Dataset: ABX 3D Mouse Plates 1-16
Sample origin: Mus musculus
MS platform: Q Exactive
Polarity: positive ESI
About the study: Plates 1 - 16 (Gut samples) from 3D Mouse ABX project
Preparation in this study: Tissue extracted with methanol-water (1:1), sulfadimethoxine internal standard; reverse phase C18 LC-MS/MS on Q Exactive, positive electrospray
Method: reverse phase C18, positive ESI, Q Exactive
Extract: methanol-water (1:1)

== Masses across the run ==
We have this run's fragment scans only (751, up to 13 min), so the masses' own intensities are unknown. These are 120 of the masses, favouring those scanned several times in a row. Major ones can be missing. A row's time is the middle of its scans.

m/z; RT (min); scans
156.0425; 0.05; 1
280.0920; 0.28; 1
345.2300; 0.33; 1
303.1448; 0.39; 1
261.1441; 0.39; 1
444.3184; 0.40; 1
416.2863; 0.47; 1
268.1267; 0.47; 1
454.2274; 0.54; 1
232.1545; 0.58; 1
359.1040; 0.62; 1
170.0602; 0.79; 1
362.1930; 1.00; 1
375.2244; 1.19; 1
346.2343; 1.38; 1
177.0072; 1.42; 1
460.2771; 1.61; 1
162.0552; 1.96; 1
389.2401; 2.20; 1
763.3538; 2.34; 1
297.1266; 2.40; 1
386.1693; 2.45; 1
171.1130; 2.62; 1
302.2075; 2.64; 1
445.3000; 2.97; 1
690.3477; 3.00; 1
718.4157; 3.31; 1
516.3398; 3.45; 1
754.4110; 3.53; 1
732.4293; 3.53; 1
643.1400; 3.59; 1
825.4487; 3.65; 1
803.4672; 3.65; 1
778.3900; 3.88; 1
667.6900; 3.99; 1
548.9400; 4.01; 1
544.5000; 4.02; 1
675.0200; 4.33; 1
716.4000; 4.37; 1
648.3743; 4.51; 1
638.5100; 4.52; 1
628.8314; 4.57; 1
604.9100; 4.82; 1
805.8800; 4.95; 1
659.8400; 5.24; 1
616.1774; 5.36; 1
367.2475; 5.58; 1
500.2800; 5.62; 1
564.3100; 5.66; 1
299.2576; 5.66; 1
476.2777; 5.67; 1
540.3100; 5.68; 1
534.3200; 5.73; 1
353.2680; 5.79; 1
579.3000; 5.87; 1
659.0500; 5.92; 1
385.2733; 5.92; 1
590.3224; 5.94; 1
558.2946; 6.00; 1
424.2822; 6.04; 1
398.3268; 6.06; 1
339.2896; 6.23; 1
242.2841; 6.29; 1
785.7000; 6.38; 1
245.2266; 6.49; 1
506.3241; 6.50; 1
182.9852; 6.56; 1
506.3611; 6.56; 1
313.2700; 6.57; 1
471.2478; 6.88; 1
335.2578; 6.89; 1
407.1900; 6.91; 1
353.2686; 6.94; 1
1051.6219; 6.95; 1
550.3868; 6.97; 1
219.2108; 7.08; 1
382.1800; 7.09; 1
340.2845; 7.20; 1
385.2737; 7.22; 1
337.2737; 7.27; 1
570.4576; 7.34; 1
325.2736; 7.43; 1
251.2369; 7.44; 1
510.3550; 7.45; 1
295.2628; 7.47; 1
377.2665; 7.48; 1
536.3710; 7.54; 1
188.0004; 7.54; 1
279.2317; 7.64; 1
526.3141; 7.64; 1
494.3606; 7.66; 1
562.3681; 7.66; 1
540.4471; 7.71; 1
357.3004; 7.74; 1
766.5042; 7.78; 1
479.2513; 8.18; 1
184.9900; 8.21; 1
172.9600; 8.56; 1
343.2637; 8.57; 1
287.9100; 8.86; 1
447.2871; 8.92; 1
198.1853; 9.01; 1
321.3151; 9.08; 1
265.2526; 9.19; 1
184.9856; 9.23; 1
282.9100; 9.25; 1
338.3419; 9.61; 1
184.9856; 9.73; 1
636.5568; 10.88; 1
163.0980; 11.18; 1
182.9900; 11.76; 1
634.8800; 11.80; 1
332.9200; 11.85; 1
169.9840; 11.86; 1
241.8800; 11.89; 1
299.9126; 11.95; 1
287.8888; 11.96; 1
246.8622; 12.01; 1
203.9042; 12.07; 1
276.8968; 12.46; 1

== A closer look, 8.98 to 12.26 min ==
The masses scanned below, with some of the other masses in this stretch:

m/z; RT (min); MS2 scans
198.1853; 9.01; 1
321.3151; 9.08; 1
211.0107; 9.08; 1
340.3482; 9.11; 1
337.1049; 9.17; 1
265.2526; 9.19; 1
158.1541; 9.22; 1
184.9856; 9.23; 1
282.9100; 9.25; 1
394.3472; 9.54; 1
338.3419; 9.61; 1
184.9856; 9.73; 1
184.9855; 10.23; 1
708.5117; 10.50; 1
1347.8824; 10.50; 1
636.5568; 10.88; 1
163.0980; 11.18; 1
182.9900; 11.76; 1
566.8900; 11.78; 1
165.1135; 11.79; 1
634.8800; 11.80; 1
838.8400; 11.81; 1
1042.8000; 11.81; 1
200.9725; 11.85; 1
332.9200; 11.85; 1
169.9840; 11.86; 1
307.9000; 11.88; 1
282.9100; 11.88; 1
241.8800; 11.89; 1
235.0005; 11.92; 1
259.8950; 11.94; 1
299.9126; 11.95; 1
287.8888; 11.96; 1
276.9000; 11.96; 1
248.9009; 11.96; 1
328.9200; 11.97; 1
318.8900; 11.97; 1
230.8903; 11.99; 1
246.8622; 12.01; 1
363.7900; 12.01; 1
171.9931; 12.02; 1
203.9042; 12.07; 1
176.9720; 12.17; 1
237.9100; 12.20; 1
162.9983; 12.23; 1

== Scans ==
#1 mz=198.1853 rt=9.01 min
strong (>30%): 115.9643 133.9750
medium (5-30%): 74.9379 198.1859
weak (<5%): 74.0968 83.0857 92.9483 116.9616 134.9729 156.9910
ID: Tentative composition C12H24NO+. This spectrum alone may not be enough to confirm it. Much of the strong signal is not assigned to this ion.

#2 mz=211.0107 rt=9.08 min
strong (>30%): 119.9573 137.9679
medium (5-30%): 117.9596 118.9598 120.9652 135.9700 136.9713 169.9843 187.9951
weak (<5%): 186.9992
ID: Reads as inorganic or metal-containing ion. Confidence 0.80.

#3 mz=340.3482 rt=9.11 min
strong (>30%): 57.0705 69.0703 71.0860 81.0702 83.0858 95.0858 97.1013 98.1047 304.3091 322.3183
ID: Fragments with one fitting formula: 97.1013 C7H13+, 95.0858 C7H11+, 83.0858 C6H11+, 81.0702 C6H9+, 71.0860 C5H11+, 69.0703 C5H9+, 57.0705 C4H9+. No confident formula. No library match.

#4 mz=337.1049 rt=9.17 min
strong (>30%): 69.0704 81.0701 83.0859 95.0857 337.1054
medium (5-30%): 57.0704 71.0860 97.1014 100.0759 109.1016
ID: C18H18NaO5+; most likely C18H18O5 as [M+Na]+. No structure assigned. Confidence 0.77.
Annotated peaks: m/z 57.0704 C4H9+ | m/z 69.0704 C5H9+ | m/z 71.0860 C5H11+ | m/z 81.0701 C6H9+ | m/z 83.0859 C6H11+ | m/z 95.0857 C7H11+ | m/z 97.1014 C7H13+ | m/z 109.1016 C8H13+ | m/z 337.1054 C18H18NaO5+ (precursor)

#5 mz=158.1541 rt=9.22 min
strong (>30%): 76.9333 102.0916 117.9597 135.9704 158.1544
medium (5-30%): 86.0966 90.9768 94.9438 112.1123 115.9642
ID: Tentative composition C9H20NO+. Much of the strong signal is not assigned to this ion.

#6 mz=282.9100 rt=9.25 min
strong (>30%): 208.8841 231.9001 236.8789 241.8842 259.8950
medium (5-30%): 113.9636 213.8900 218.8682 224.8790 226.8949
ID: Reads as inorganic or metal-containing ion. Confidence 0.80.

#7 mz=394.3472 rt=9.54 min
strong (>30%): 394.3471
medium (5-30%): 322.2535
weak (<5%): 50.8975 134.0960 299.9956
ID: [M+H]+ of C28H43N; best candidate, uncertain: DODPA, CC(C)(C)CC(C)(C)c1ccc(Nc2ccc(C(C)(C)CC(C)(C)C)cc2)cc1. Confidence 0.63. Likely class: Benzene and substituted derivatives.
Chance of each structure for C28H43N [M+H]+: DODPA, CC(C)(C)CC(C)(C)c1ccc(Nc2ccc(C(C)(C)CC(C)(C)C)cc2)cc1: 0.63 | CCC(C)CC(C)(C)c1ccc(Nc2ccc(C(C)(C)CC(C)(C)C)cc2)cc1: 0.12 | CCC(C)(C)C(C)(C)c1ccc(Nc2ccc(C(C)(C)C(C)(C)CC)cc2)cc1: 0.06 | CCCCCC(C)(C)c1ccc(Nc2ccc(C(C)(C)CCCCC)cc2)cc1: 0.03 | other: 0.16
Annotated peaks: m/z 134.0960 C9H12N+ | m/z 322.2535 C23H32N+ (loss of C5H12) | m/z 394.3471 C28H44N+ (precursor)

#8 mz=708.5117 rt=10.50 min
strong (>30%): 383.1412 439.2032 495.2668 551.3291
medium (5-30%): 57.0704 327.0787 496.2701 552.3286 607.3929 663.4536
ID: Neutral losses: C2H7N to 663.4536. Fragments with one fitting formula: 57.0704 C4H9+. No confident formula. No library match.

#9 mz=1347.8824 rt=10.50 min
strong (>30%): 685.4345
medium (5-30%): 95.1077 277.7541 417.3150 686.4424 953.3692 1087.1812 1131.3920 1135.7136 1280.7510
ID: Composition C84H126NaO8P2+; not identified further. This ion alone may not settle the call. Much of the strong signal is not assigned to this ion.

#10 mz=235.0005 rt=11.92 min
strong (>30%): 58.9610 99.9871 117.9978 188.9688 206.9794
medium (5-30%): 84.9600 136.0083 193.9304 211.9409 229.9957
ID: Reads as inorganic or metal-containing ion. Confidence 0.80.

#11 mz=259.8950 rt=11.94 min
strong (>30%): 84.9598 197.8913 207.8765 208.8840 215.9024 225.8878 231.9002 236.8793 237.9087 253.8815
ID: Reads as inorganic or metal-containing ion. Confidence 0.80.

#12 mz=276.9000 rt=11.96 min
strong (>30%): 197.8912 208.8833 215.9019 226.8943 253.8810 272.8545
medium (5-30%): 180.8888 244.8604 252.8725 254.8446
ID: Reads as inorganic or metal-containing ion. Confidence 0.80.

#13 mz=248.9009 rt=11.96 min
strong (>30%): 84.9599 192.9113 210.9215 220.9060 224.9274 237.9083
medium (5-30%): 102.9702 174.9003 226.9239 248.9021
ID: Reads as inorganic or metal-containing ion. Confidence 0.80.

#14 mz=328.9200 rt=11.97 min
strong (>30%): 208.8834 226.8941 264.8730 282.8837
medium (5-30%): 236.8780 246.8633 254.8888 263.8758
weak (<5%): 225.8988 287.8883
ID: Reads as inorganic or metal-containing ion. Confidence 0.80.

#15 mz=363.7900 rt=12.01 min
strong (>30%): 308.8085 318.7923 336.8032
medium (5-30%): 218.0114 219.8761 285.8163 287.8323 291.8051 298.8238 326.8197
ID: Reads as inorganic or metal-containing ion. Confidence 0.80.

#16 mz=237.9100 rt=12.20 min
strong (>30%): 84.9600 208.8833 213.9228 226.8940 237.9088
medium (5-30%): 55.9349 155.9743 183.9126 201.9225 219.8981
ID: Reads as inorganic or metal-containing ion. Confidence 0.80.

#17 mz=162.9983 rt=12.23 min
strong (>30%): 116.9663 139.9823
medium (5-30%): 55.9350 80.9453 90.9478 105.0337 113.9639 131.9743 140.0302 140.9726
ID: Reads as inorganic or metal-containing ion. Confidence 0.80.

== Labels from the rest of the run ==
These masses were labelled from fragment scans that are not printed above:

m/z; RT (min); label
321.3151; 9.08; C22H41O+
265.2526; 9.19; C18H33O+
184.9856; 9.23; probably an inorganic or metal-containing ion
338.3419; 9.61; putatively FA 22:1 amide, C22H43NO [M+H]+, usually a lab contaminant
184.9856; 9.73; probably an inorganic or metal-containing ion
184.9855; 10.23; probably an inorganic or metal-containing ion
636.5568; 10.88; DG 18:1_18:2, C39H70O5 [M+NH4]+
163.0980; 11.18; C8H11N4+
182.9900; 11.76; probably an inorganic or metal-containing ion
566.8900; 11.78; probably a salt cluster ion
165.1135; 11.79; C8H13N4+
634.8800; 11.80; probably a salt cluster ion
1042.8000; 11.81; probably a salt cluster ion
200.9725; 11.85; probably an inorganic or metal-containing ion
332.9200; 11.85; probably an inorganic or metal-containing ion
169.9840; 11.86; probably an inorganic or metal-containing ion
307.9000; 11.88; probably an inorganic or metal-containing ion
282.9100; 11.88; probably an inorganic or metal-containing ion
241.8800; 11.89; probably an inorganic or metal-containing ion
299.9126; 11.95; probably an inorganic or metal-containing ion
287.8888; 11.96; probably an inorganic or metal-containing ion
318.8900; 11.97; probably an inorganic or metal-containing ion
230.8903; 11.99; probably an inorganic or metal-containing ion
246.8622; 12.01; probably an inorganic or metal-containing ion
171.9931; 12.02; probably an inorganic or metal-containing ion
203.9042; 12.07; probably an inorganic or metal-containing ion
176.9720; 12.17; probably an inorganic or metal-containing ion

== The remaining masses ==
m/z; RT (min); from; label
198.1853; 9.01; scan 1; tentatively C12H24NO+ (the spectrum may be mixed)
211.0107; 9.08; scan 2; probably an inorganic or metal-containing ion
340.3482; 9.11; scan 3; no label
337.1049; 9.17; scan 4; probably C18H18O5 [M+Na]+
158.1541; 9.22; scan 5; tentatively C9H20NO+ (the spectrum may be mixed)
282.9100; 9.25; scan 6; probably an inorganic or metal-containing ion
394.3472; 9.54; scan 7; tentatively DODPA, C28H43N [M+H]+, usually a lab contaminant
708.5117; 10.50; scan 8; no label
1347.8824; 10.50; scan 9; probably C84H126NaO8P2+ (the spectrum may be mixed)
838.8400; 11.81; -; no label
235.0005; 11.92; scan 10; probably an inorganic or metal-containing ion
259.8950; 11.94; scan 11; probably an inorganic or metal-containing ion
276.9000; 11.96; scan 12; probably an inorganic or metal-containing ion
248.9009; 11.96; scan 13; probably an inorganic or metal-containing ion
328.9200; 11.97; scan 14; probably an inorganic or metal-containing ion
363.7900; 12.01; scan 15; probably an inorganic or metal-containing ion
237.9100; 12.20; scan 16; probably an inorganic or metal-containing ion
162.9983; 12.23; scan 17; probably an inorganic or metal-containing ion